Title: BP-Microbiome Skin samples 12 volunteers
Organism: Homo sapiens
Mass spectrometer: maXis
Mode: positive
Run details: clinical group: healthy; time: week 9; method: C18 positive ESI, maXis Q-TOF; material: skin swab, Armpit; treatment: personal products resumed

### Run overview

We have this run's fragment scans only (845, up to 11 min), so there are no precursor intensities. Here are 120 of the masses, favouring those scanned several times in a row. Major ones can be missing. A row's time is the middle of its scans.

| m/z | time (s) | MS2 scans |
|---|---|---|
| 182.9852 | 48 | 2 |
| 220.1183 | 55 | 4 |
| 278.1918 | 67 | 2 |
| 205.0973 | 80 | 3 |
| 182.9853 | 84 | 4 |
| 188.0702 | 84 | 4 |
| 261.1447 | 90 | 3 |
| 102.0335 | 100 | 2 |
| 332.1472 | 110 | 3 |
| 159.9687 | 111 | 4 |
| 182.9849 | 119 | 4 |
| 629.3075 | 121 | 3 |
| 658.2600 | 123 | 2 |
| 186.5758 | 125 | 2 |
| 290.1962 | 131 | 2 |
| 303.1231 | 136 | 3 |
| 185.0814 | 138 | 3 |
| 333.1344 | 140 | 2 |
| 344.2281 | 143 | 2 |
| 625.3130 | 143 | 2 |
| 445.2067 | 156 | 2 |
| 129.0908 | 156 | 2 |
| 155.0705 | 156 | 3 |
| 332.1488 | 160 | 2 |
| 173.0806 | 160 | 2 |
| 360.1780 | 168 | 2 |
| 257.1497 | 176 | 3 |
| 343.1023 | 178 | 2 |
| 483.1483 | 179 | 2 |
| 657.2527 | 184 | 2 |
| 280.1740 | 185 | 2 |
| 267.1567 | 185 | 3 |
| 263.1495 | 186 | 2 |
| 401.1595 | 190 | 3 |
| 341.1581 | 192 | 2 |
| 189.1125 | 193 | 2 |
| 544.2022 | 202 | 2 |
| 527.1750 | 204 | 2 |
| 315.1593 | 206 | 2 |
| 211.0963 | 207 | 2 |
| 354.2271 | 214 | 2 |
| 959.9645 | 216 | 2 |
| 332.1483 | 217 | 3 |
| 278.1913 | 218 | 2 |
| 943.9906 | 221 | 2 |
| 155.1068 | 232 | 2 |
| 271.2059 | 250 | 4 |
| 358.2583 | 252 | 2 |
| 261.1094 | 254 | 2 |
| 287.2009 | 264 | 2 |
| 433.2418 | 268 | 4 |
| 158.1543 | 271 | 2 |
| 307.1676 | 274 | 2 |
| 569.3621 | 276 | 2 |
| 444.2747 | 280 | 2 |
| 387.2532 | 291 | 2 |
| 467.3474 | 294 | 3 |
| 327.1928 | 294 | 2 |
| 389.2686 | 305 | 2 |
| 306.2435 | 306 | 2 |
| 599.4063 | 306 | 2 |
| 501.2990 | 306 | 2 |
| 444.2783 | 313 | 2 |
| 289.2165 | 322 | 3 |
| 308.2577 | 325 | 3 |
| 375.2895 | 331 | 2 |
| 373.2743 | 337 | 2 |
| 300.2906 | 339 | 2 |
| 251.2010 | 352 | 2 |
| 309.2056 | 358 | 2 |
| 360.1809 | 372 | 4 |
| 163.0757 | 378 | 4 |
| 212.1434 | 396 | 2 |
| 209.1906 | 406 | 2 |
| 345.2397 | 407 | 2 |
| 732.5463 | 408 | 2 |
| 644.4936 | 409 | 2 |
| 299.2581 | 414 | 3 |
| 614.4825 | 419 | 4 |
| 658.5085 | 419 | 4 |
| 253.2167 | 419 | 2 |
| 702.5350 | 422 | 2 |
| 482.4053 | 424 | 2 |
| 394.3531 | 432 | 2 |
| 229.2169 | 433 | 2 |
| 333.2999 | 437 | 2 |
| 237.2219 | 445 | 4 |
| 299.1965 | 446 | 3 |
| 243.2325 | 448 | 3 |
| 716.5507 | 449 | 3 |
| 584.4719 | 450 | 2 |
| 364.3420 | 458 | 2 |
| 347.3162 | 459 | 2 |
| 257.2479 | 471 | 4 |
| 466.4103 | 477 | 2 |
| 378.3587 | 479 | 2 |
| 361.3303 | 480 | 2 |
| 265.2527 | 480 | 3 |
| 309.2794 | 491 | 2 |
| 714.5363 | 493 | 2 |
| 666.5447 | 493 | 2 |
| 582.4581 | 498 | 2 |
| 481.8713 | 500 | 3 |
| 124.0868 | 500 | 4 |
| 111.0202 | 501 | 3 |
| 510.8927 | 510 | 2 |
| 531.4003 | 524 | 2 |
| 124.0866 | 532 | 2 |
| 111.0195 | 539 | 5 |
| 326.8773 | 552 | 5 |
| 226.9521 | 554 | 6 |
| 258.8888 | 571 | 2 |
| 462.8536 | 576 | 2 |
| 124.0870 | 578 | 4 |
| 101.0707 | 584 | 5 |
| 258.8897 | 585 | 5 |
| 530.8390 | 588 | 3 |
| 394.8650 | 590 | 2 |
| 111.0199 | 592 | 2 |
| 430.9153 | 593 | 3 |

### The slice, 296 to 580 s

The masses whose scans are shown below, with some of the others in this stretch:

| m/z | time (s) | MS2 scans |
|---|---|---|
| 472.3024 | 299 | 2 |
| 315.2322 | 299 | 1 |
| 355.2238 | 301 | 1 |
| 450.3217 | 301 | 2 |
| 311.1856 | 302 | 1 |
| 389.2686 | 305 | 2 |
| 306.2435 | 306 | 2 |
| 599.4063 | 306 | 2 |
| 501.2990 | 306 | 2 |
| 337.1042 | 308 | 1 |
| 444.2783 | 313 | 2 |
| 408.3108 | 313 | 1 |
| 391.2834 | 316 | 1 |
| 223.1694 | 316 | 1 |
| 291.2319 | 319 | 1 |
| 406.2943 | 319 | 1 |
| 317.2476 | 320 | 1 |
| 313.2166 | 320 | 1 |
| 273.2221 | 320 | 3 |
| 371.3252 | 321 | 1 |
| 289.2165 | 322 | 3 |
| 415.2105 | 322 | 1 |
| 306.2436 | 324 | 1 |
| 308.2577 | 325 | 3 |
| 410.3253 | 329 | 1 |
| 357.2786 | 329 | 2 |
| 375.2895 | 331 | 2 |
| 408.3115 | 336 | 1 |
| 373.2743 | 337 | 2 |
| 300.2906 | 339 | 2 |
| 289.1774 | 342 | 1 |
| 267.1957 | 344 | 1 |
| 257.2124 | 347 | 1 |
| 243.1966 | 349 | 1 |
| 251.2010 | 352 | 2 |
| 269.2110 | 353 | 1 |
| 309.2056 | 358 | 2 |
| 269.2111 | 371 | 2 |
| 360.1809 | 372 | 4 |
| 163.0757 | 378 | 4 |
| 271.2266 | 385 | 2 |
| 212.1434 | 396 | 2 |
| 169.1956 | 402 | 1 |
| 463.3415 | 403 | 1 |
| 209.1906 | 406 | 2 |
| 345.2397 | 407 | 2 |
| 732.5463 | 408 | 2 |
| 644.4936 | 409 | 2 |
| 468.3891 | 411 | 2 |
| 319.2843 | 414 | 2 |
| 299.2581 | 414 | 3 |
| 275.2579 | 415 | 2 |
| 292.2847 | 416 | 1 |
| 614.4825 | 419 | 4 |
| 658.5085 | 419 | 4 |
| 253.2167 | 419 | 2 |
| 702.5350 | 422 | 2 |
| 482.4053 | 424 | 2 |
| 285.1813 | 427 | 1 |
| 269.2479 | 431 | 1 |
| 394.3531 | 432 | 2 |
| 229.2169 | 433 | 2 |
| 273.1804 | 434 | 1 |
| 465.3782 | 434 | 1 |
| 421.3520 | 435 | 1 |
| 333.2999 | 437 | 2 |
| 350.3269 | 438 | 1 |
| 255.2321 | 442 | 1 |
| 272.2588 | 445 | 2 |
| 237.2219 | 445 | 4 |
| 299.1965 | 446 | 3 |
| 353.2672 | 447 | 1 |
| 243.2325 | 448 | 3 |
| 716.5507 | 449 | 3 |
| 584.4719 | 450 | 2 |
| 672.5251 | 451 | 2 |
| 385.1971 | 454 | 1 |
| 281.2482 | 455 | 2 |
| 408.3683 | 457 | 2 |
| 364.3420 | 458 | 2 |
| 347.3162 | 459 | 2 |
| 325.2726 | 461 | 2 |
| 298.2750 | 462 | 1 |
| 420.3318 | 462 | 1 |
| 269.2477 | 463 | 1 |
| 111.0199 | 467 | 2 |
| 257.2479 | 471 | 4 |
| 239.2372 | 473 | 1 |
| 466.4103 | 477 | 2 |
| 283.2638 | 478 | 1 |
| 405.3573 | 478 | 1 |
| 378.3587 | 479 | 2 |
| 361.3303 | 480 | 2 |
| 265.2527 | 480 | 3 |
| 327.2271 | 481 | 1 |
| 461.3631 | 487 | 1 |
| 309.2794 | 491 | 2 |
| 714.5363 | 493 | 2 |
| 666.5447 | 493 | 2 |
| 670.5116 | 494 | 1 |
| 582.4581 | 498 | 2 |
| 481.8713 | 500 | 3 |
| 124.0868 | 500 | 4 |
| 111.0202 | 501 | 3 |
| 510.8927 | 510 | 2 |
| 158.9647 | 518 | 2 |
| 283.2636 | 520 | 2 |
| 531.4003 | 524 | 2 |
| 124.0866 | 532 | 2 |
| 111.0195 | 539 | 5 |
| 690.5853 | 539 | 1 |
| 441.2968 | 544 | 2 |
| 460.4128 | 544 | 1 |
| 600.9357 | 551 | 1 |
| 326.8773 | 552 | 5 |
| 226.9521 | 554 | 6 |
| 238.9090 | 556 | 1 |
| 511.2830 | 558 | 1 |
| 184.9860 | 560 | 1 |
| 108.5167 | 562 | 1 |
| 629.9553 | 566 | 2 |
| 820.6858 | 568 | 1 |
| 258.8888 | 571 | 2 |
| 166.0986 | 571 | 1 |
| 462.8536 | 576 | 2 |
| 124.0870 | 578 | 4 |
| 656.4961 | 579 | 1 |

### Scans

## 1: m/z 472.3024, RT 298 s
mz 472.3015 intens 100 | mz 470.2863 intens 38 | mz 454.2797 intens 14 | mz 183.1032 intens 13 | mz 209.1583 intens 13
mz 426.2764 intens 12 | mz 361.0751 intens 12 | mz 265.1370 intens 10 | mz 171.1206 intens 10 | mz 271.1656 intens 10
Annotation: Best ion formula, uncertain: C26H43NNaO5+. This ion alone may not settle the call.

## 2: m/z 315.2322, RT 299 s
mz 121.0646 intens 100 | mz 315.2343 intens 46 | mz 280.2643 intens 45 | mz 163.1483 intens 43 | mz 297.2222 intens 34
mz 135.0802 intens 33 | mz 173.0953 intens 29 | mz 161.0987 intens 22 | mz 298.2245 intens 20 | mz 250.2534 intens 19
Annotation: Fragments: 297.2222 C21H29O+, 163.1483 C12H19+, 121.0646 C8H9O+. The ion is C21H31O2+. Estimated probability 0.98.
Ranked candidates for C21H30O2 [M+H]+: CCC1(O)CCC2C3CCC4=CC(=O)C=CC4(C)C3CCC21C, p=0.13; 17beta-Hydroxy-7alpha,17-dimethylandrosta-1,4-dien-3-one, CC1CC2=CC(=O)C=CC2(C)C2CCC3(C)C(CCC3(C)O)C12, p=0.05; CC1CC2(C)C(CCC2(C)O)C2CCC3=CC(=O)C=CC3(C)C12, p=0.05; something else, p=0.77

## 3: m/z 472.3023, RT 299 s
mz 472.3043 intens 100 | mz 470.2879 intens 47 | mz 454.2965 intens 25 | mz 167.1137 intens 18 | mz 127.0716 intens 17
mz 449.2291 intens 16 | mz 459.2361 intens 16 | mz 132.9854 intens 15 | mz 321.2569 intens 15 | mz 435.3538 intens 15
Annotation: The ion is C26H43NNaO5+. This ion alone may not settle the call.

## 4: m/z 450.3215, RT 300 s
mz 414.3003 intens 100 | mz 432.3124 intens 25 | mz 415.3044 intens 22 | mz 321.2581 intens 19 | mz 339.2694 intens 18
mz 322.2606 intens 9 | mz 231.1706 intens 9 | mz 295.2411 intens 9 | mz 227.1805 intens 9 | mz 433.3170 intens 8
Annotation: Fragments: 432.3124 C26H42NO4+, 414.3003 C26H40NO3+, 339.2694 C24H35O+, 321.2581 C24H33+. The ion is C26H44NO5+. Estimated probability 1.00.

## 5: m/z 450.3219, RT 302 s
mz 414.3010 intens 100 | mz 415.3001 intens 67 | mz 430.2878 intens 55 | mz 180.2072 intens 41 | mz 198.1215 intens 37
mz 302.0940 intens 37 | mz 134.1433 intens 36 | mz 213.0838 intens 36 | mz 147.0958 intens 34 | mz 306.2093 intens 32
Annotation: Precursor loses 2 H2O to 414.3010. Best ion formula, uncertain: C26H44NO5+. Much of the strong signal is not assigned to this ion.

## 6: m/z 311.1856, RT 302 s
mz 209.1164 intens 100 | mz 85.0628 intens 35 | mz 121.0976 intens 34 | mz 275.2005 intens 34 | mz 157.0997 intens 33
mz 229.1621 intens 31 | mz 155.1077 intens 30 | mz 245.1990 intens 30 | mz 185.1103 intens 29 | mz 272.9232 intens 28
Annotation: Best ion formula, uncertain: C17H27O5+. This spectrum alone may not be enough to confirm it. Much of the strong signal is not assigned to this ion.

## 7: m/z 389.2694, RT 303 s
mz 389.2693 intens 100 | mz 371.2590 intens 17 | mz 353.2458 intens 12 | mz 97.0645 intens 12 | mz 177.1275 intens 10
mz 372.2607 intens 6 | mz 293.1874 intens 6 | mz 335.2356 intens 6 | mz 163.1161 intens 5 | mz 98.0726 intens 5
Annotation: Precursor loses H2O to 371.2590, 2 H2O to 353.2458, 3 H2O to 335.2356. Assigned product ions: 371.2590 C24H35O3+, 353.2458 C24H33O2+, 97.0645 C6H9O+. The ion is C24H37O4+.

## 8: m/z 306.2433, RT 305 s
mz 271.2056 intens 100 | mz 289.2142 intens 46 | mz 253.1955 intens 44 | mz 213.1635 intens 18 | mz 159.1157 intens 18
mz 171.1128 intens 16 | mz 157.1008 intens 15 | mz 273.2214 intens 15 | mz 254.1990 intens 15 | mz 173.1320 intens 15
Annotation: Fragments: 289.2142 C19H29O2+, 271.2056 C19H27O+, 253.1955 C19H25+. The ion is C19H32NO2+. Estimated probability 0.99.
Ranked candidates for C19H28O2 [M+NH4]+: androstanedione, CC12CCC3C(CCC4CC(=O)CCC43C)C1CCC2=O, p=0.24; Dehydroepiandrosterone, CC12CCC3C(CC=C4CC(O)CCC43C)C1CCC2=O, p=0.11; CC12C=CC3C(CCC4CC(=O)CCC43C)C1CCC2O, p=0.06; something else, p=0.59

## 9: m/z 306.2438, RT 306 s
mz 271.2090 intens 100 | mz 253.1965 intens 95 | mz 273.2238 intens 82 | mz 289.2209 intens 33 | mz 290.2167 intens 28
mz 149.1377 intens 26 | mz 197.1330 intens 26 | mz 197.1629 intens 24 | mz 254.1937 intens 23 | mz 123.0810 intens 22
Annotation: Fragments: 253.1965 C19H25+, 123.0810 C8H11O+. The ion is C19H32NO2+. Much of the strong signal is not assigned to this ion.

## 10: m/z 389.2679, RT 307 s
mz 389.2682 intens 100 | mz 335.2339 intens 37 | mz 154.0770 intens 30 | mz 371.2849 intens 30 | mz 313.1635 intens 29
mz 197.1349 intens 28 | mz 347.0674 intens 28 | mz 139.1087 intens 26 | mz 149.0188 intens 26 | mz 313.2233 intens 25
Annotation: Precursor loses 3 H2O to 335.2339. Best ion formula, uncertain: C24H37O4+. Much of the strong signal is not assigned to this ion.

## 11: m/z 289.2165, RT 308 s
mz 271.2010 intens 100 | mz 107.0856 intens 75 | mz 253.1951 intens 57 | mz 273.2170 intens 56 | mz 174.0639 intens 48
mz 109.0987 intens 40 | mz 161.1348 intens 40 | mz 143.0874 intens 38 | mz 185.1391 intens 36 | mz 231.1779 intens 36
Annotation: Precursor loses 2 H2O to 253.1951. Fragments: 253.1951 C19H25+, 107.0856 C8H11+. The ion is C19H29O2+. Much of the strong signal is not assigned to this ion.

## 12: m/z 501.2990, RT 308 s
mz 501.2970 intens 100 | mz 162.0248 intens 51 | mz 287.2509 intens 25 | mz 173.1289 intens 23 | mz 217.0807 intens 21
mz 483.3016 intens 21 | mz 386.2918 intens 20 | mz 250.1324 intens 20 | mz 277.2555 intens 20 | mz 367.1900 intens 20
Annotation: Tentative formulas, best first: C25H45N2O6S+ 0.11. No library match.

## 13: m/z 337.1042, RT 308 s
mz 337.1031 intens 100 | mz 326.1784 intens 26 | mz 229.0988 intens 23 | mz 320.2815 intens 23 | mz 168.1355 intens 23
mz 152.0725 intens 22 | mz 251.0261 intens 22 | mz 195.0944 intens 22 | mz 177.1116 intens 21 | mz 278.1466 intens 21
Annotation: Best ion formula, uncertain: C18H18NaO5+. This ion alone may not settle the call. Much of the strong signal is not assigned to this ion.

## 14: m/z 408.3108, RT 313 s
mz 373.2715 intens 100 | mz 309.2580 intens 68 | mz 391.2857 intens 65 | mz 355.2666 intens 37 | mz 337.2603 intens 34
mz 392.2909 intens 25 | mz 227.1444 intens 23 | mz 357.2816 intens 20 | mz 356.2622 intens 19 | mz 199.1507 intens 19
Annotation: Precursor loses NH3 to 391.2857, H2O + NH3 to 373.2715. Fragment formulas: 391.2857 C24H39O4+, 373.2715 C24H37O3+, 309.2580 C23H33+. The ion is C24H42NO4+.

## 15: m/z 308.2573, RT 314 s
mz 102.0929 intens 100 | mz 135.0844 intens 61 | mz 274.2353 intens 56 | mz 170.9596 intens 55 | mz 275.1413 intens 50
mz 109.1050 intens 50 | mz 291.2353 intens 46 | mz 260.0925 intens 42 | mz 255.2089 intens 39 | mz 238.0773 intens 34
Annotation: The ion is C19H34NO2+. Much of the strong signal is not assigned to this ion.

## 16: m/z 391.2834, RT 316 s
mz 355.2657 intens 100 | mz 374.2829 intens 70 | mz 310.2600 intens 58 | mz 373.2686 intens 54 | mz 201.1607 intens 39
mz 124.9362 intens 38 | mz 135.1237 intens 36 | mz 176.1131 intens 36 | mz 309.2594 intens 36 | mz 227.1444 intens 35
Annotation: Fragments: 355.2657 C24H35O2+, 309.2594 C23H33+. Best ion formula, uncertain: C24H39O4+. Much of the strong signal is not assigned to this ion.

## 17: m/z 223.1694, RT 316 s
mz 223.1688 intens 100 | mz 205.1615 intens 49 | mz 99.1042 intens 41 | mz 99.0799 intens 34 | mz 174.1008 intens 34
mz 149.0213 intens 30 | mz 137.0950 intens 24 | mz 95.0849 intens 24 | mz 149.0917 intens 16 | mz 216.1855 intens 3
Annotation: Assigned product ions: 137.0950 C9H13O+, 99.0799 C6H11O+. Best ion formula, uncertain: C14H23O2+.

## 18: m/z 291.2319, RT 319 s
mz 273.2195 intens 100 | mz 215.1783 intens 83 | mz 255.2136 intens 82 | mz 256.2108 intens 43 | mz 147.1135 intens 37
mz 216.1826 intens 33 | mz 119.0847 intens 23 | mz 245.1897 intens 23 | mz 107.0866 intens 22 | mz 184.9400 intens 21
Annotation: Precursor loses H2O to 273.2195, C2H6O to 245.1897. Fragments: 273.2195 C19H29O+, 215.1783 C16H23+. The ion is C19H31O2+.

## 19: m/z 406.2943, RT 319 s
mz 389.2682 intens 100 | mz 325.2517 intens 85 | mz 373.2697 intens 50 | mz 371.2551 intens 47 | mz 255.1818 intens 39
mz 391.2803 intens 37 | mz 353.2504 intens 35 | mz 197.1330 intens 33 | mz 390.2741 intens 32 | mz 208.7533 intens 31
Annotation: Precursor loses NH3 to 389.2682, H2O + NH3 to 371.2551. Peaks explained: 389.2682 C24H37O4+, 371.2551 C24H35O3+, 325.2517 C23H33O+. Best ion formula, uncertain: C24H40NO4+. Much of the strong signal is not assigned to this ion.

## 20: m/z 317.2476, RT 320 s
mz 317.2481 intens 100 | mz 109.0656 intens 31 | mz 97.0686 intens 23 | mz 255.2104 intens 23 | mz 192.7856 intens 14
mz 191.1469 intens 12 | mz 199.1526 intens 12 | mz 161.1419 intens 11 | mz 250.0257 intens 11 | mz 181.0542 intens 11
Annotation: Assigned product ions: 255.2104 C19H27+, 109.0656 C7H9O+. The ion is C21H33O2+.

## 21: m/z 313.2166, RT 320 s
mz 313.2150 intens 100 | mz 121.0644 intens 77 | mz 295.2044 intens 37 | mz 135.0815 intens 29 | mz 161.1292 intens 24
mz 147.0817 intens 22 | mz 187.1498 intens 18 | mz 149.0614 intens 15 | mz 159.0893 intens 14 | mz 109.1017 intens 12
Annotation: Precursor loses H2O to 295.2044. Assigned product ions: 295.2044 C21H27O+, 121.0644 C8H9O+. The ion is C21H29O2+.

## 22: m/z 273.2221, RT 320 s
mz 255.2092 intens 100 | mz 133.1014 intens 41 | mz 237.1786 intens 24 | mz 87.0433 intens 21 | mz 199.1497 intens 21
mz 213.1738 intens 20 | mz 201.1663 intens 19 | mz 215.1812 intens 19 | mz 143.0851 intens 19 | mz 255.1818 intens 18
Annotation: Assigned product ions: 255.2092 C19H27+, 133.1014 C10H13+. C19H29O+; most likely C19H28O as [M+H]+. No structure assigned.

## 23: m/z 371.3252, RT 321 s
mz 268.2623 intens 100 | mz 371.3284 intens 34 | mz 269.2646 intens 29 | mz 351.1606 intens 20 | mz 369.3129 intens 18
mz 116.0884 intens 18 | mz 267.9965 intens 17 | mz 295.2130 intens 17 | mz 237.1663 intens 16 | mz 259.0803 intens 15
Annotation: Best ion formula, uncertain: C21H43N2O3+. A better scan would help confirm this. Much of the strong signal is not assigned to this ion.

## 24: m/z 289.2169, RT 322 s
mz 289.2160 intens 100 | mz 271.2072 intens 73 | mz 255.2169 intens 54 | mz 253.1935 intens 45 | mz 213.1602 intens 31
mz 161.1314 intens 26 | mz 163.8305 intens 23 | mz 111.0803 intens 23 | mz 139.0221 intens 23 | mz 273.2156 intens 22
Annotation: Precursor loses H2O to 271.2072. Assigned product ions: 271.2072 C19H27O+, 253.1935 C19H25+, 161.1314 C12H17+, 111.0803 C7H11O+. The ion is C19H29O2+. Much of the strong signal is not assigned to this ion.

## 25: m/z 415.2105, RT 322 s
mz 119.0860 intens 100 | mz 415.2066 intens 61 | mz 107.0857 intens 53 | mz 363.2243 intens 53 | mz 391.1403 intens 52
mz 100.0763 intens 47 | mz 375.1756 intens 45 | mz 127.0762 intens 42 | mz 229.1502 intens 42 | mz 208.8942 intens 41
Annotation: Fragments with one fitting formula: 127.0762 C7H11O2+, 119.0860 C9H11+, 107.0857 C8H11+. No confident formula. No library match.

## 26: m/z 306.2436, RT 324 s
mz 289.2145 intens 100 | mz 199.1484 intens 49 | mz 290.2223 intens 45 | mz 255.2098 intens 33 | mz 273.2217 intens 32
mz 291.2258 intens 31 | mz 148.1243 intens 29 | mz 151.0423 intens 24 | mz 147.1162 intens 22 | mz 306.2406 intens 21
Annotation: Fragments: 289.2145 C19H29O2+, 147.1162 C11H15+. Best ion formula, uncertain: C19H32NO2+.

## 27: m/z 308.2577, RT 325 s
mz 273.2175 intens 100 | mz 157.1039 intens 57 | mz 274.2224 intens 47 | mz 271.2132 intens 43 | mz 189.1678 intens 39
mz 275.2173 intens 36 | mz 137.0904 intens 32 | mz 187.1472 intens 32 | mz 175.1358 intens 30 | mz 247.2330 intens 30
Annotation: Best ion formula, uncertain: C19H34NO2+. Much of the strong signal is not assigned to this ion.

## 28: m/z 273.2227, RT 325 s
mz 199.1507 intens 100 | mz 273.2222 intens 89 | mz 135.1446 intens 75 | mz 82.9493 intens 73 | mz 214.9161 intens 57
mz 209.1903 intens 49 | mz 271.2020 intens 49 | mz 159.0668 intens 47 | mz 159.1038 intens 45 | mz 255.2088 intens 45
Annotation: The ion is C19H29O+. A better scan would help confirm this. Much of the strong signal is not assigned to this ion.

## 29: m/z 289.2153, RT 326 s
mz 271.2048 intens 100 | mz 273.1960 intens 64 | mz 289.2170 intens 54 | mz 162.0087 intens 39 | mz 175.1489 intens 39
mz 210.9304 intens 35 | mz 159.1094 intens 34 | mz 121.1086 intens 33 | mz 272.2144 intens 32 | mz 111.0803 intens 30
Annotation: Precursor loses H2O to 271.2048. Fragment formulas: 271.2048 C19H27O+, 175.1489 C13H19+, 111.0803 C7H11O+. Best ion formula, uncertain: C19H29O2+.

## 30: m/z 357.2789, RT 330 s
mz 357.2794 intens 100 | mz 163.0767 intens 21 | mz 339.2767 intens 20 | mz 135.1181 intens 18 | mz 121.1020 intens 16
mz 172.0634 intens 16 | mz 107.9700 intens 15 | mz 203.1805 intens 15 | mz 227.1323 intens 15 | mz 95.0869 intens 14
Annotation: Best ion formula, uncertain: C24H37O2+. A better scan would help confirm this.

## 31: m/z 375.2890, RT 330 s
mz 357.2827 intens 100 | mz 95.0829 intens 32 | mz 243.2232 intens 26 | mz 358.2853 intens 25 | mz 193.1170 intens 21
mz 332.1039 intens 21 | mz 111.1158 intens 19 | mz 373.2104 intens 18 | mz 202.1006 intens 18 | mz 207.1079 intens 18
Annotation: Best ion formula, uncertain: C24H39O3+. Much of the strong signal is not assigned to this ion.

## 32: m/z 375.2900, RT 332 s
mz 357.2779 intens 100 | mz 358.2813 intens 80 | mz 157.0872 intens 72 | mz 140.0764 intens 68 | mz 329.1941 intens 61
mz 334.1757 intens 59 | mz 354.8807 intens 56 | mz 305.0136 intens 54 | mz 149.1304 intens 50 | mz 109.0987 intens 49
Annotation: Precursor loses H2O to 357.2779. Assigned ions: 357.2779 C24H37O2+, 157.0872 C8H13O3+. Best ion formula, uncertain: C24H39O3+. Much of the strong signal is not assigned to this ion.

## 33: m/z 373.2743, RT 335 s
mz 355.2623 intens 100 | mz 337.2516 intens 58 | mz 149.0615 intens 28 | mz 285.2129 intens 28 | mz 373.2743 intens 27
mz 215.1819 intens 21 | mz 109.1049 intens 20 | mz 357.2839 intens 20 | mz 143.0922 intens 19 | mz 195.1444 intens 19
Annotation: Precursor loses H2O to 355.2623, 2 H2O to 337.2516. Peaks explained: 355.2623 C24H35O2+, 337.2516 C24H33O+. The ion is C24H37O3+. Much of the strong signal is not assigned to this ion.

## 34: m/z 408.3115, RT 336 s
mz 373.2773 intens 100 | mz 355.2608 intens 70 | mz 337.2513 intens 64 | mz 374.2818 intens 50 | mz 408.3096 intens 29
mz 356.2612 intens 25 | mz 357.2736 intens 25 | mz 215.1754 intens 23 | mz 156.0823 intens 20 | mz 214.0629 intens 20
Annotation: Fragments: 355.2608 C24H35O2+, 337.2513 C24H33O+. Best ion formula, uncertain: C24H42NO4+.

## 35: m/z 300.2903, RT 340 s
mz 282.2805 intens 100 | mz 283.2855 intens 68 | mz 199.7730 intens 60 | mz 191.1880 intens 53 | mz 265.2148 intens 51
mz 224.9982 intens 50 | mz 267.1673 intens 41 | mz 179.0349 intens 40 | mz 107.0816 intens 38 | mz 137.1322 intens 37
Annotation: Precursor loses H2O to 282.2805. C18H38NO2+; most likely C18H37NO2 as [M+H]+. No structure assigned. Much of the strong signal is not assigned to this ion.

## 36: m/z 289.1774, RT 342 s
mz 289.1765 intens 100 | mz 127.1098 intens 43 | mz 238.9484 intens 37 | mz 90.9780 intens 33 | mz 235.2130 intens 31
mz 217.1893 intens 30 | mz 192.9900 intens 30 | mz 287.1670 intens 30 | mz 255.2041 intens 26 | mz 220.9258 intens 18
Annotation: Best ion formula, uncertain: C16H26NaO3+. This ion alone may not settle the call. Much of the strong signal is not assigned to this ion.

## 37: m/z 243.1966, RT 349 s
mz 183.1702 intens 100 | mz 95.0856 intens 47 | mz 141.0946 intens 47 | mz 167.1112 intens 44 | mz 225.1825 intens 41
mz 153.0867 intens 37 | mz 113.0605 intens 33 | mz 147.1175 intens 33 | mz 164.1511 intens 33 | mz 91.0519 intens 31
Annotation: Fragments with one fitting formula: 113.0605 C6H9O2+, 95.0856 C7H11+. No confident formula. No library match.

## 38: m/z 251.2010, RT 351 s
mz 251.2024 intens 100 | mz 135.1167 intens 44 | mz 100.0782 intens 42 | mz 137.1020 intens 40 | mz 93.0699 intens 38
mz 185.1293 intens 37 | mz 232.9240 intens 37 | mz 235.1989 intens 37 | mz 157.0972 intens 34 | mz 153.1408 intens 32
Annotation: Best ion formula, uncertain: C16H27O2+. A better scan would help confirm this. Much of the strong signal is not assigned to this ion.

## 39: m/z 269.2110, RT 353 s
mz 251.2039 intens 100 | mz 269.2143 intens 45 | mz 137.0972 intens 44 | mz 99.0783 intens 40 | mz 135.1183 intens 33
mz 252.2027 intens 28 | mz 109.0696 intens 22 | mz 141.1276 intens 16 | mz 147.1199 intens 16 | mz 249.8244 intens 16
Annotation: Assigned ions: 141.1276 C9H17O+, 137.0972 C9H13O+. Best ion formula, uncertain: C16H29O3+. Much of the strong signal is not assigned to this ion.

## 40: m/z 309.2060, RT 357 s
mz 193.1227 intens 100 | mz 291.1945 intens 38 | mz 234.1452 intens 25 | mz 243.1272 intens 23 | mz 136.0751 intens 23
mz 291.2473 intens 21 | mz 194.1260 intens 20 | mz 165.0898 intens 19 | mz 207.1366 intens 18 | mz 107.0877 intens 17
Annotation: Precursor loses H2O to 291.1945. Assigned product ions: 291.1945 C18H27O3+, 207.1366 C13H19O2+, 193.1227 C12H17O2+, 165.0898 C10H13O2+. Best ion formula, uncertain: C18H29O4+. Estimated probability 0.63.

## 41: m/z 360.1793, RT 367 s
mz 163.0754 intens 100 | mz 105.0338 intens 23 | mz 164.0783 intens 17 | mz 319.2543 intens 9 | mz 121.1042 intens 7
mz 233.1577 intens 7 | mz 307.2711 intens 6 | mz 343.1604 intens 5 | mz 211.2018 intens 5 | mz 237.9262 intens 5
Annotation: The ion is C20H26NO5+. A better scan would help confirm this. Estimated probability 0.92.

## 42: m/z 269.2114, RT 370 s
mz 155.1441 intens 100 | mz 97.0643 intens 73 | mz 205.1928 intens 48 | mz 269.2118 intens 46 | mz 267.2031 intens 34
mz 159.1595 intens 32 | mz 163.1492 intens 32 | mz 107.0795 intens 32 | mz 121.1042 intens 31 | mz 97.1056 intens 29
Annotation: Peaks explained: 163.1492 C12H19+, 155.1441 C10H19O+, 97.0643 C6H9O+. Best ion formula, uncertain: C16H29O3+. Much of the strong signal is not assigned to this ion.

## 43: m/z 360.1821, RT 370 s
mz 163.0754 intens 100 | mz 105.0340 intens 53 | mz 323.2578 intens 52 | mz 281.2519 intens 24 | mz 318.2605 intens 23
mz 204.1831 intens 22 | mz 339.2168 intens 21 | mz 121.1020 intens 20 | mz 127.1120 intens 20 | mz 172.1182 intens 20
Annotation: The ion is C20H26NO5+. A better scan would help confirm this. Much of the strong signal is not assigned to this ion.

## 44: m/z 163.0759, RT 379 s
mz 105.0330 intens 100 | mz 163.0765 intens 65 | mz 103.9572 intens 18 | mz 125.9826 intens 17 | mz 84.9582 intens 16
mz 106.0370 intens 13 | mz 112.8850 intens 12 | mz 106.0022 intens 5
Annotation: C10H11O2+; most likely C10H10O2 as [M+H]+. No structure assigned. Estimated probability 0.93.
Ranked candidates for C10H10O2 [M+H]+: Benzoylacetone, CC(=O)CC(=O)c1ccccc1, p=0.27; 1-(7-methoxycyclohepta-1,3,4,6-tetraen-1-yl)ethanone, COC1=CC=C=CC=C1C(C)=O, p=0.12; Allyl benzoate, C=CCOC(=O)c1ccccc1, p=0.07; something else, p=0.54

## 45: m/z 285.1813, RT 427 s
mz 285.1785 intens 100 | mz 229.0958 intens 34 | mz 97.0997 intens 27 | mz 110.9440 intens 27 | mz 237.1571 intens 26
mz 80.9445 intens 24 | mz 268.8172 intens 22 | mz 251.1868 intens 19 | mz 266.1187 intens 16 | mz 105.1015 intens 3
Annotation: Fragments with one fitting formula: 105.1015 C4H13N2O+, 97.0997 C7H13+. No confident formula. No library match.

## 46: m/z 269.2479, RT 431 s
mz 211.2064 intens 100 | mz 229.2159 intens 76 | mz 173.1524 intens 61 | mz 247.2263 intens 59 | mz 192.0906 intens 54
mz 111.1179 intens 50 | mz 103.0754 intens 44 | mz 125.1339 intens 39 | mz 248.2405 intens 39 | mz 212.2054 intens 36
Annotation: Fragments with one fitting formula: 111.1179 C8H15+. Tentative formulas, best first: C17H33O2+ 0.41. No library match.

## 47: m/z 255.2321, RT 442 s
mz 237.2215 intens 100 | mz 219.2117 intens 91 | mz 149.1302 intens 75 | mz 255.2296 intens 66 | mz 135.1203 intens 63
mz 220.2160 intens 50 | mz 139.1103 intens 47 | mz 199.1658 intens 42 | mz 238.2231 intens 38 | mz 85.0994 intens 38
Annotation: Precursor loses H2O to 237.2215, 2 H2O to 219.2117. Assigned ions: 237.2215 C16H29O+, 219.2117 C16H27+. Tentatively the lipid FA 16:1 (C16H30O2, [M+H]+). Much of the strong signal is not assigned to this ion.

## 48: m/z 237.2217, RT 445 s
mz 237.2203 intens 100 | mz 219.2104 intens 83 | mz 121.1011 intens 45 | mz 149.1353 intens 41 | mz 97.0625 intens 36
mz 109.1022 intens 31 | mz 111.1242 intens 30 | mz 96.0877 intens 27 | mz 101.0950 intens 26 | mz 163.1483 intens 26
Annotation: Comes out with scan 47, and together they fit one molecule, C16H30O2, as [M+H]+ there and [M+H-H2O]+ here. So this ion is probably C16H29O+.
Ranked candidates for C16H28O [M+H]+: Ambroxide, CC1(C)CCCC2(C)C1CCC1(C)OCCC12, p=0.12; Isobornyl cyclohexanol, CC1C2CC(CC2C2CCCC(O)C2)C1(C)C, p=0.03; something else, p=0.85

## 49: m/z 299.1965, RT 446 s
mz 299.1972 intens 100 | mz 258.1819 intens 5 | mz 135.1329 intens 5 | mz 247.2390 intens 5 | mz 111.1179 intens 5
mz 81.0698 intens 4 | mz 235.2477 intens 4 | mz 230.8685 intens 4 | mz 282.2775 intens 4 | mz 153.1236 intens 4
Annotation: Elutes with scan 47, and the two masses fit one molecule, C16H30O2, as [M+H]+ there and [M+2Na-H]+ here. From this scan alone: Fragments with one fitting formula: 111.1179 C8H15+, 81.0698 C6H9+. No confident formula. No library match.

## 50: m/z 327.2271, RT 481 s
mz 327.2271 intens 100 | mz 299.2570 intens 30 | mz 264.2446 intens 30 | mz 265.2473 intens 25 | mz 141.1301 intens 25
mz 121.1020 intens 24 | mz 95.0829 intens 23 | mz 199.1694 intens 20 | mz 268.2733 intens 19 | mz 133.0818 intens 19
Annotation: Fragments with one fitting formula: 121.1020 C9H13+. No confident formula. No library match.

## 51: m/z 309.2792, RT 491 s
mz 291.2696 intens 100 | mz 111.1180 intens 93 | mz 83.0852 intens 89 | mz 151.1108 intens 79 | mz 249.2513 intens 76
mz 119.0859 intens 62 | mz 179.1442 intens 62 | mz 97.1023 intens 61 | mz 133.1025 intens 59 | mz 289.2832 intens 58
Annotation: Assigned product ions: 291.2696 C20H35O+, 151.1108 C10H15O+, 111.1180 C8H15+, 83.0852 C6H11+. The ion is C20H37O2+. Estimated probability 0.99.

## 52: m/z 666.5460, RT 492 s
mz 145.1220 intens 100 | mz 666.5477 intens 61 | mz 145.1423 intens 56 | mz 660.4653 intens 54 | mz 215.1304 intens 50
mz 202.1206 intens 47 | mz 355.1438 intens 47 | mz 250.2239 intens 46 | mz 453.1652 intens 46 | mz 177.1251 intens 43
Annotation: Best ion formula, uncertain: C36H76NO9+. A better scan would help confirm this.

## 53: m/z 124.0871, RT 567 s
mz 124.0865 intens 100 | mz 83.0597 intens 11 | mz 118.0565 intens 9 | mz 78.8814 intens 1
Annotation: The ion is C6H10N3+. Estimated probability 0.95.

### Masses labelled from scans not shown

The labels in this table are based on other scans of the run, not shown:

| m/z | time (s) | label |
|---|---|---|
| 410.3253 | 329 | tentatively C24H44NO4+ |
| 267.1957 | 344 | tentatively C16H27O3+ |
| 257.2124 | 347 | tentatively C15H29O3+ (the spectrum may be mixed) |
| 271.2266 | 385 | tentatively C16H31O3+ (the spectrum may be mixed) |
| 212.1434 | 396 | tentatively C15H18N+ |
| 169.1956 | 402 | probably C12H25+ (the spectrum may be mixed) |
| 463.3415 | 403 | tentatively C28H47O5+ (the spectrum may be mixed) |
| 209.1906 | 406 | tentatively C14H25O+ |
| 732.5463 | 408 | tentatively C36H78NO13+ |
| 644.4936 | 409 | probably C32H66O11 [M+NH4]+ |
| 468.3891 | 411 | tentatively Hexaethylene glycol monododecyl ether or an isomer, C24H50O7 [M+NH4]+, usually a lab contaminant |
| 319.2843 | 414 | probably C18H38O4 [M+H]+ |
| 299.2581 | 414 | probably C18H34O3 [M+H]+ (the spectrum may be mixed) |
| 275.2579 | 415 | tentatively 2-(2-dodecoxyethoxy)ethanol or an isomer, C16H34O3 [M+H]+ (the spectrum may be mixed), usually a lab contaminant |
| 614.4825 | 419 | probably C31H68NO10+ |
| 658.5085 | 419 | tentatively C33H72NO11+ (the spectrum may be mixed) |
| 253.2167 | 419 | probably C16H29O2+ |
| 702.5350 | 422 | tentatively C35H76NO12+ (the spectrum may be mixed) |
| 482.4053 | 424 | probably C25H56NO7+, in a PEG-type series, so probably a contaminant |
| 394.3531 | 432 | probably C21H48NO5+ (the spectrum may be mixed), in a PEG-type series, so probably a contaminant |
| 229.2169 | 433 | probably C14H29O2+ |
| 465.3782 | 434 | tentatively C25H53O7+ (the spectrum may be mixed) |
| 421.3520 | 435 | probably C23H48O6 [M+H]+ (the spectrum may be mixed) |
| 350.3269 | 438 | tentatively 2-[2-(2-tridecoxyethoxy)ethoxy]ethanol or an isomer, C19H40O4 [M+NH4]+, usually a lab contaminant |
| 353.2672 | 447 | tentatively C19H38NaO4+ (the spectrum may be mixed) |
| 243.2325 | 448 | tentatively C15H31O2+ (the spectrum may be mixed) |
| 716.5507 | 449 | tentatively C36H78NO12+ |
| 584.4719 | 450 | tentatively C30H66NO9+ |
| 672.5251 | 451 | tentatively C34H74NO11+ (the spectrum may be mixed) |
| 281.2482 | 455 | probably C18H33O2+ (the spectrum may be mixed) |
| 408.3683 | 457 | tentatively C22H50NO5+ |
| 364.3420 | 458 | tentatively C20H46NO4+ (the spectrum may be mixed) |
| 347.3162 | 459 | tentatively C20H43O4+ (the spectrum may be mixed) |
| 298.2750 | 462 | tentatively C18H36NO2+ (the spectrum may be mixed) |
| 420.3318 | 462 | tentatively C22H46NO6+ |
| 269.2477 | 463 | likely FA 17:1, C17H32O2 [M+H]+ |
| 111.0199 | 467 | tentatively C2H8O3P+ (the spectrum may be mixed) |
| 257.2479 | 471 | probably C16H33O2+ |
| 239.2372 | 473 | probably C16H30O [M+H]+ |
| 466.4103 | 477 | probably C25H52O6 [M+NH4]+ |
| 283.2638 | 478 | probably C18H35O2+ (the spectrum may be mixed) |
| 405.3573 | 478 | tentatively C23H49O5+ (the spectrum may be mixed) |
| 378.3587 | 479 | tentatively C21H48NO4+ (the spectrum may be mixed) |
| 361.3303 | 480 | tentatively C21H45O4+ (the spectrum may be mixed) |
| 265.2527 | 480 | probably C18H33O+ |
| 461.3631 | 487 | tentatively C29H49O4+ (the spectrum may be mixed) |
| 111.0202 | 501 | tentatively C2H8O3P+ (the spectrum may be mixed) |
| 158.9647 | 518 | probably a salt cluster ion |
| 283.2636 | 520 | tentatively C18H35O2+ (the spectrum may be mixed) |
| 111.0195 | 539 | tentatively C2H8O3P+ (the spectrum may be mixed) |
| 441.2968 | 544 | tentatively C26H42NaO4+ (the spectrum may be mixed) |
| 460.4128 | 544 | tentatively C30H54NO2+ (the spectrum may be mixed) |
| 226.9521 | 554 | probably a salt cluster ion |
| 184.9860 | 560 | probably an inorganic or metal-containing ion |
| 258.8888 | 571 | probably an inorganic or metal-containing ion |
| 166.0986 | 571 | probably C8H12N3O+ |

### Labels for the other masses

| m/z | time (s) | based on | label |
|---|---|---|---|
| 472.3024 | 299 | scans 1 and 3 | tentatively C26H43NNaO5+ |
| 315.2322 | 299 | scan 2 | C21H31O2+ |
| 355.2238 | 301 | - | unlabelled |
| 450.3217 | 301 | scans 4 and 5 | C26H44NO5+ |
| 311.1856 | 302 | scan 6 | tentatively C17H27O5+ (the spectrum may be mixed) |
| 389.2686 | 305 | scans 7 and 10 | probably C24H37O4+ |
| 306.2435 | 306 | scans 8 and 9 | C19H32NO2+ |
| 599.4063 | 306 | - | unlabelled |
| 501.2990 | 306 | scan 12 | unlabelled |
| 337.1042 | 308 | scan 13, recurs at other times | tentatively C18H18NaO5+ (the spectrum may be mixed) (perhaps background, or a peak's tail) |
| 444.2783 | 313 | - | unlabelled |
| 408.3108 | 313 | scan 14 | probably C24H42NO4+ |
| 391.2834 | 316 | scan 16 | tentatively C24H39O4+ (the spectrum may be mixed) |
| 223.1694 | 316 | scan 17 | tentatively C14H23O2+ |
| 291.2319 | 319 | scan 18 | probably C19H31O2+ |
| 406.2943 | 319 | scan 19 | tentatively C24H40NO4+ (the spectrum may be mixed) |
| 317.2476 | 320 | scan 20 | probably C21H33O2+ |
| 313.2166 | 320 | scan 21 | probably C21H29O2+ |
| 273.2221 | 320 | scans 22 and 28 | probably C19H28O [M+H]+ |
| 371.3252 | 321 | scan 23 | tentatively C21H43N2O3+ (the spectrum may be mixed) |
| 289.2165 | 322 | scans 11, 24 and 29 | probably C19H29O2+ (the spectrum may be mixed) |
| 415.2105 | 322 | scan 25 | unlabelled |
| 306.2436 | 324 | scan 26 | tentatively C19H32NO2+ |
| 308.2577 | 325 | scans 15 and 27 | probably C19H34NO2+ (the spectrum may be mixed) |
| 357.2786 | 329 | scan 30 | tentatively C24H37O2+ |
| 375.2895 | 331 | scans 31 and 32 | tentatively C24H39O3+ (the spectrum may be mixed) |
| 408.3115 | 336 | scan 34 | tentatively C24H42NO4+ |
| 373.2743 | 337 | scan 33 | probably C24H37O3+ (the spectrum may be mixed) |
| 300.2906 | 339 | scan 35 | probably C18H37NO2 [M+H]+ (the spectrum may be mixed) |
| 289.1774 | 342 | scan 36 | tentatively C16H26NaO3+ (the spectrum may be mixed) |
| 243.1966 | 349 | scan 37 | unlabelled |
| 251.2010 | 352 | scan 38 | tentatively C16H27O2+ (the spectrum may be mixed) |
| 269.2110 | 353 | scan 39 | tentatively C16H29O3+ (the spectrum may be mixed) |
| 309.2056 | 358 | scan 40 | tentatively C18H29O4+ |
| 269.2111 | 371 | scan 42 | tentatively C16H29O3+ (the spectrum may be mixed) |
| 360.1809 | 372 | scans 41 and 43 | probably C20H26NO5+ |
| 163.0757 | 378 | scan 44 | probably C10H10O2 [M+H]+ |
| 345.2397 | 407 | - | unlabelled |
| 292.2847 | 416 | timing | probably [M+NH4]+ of the molecule that gives 275.2579 (tentatively 2-(2-dodecoxyethoxy)ethanol or an isomer), usually a lab contaminant |
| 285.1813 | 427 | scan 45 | unlabelled |
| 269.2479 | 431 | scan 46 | unlabelled |
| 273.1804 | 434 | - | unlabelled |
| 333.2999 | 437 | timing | probably [M+H]+ of the molecule that gives 350.3269 (tentatively 2-[2-(2-tridecoxyethoxy)ethoxy]ethanol or an isomer), usually a lab contaminant |
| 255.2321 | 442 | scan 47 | tentatively FA 16:1, C16H30O2 [M+H]+ (the spectrum may be mixed) |
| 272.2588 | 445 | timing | probably [M+NH4]+ of the molecule that gives 255.2321 (tentatively FA 16:1) |
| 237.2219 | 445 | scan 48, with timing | probably [M+H-H2O]+ of the molecule that gives 255.2321 (tentatively FA 16:1) |
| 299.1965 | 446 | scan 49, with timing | probably [M+2Na-H]+ of the molecule that gives 255.2321 (tentatively FA 16:1) |
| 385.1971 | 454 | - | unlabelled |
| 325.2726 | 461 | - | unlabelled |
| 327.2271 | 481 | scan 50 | unlabelled |
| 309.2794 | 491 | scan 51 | C20H37O2+ |
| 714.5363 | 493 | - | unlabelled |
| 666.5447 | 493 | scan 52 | tentatively C36H76NO9+ |
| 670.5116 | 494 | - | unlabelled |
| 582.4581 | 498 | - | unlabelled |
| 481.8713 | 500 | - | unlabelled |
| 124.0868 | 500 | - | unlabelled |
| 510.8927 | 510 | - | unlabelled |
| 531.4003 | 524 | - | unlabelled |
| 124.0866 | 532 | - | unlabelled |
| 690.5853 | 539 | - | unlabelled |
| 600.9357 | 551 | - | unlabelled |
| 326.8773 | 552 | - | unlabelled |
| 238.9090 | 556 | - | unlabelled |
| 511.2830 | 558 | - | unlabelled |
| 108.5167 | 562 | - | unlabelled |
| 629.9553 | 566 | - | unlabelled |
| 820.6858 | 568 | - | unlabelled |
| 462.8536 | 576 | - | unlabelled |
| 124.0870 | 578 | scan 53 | C6H10N3+ |
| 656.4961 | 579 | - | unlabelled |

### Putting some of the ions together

- At 415 s, 2 masses probably come from one molecule, tentatively 2-(2-dodecoxyethoxy)ethanol or an isomer (C16H34O3), usually a lab contaminant: 275.2579 [M+H]+ and 292.2847 [M+NH4]+.
- At 438 s, 2 masses probably come from one molecule, tentatively 2-[2-(2-tridecoxyethoxy)ethoxy]ethanol or an isomer (C19H40O4), usually a lab contaminant: 350.3269 [M+NH4]+ and 333.2999 [M+H]+.
- At 442 s, 4 masses probably come from one molecule, tentatively FA 16:1 (C16H30O2): 255.2321 [M+H]+, 272.2588 [M+NH4]+, 237.2219 [M+H-H2O]+ and 299.1965 [M+2Na-H]+.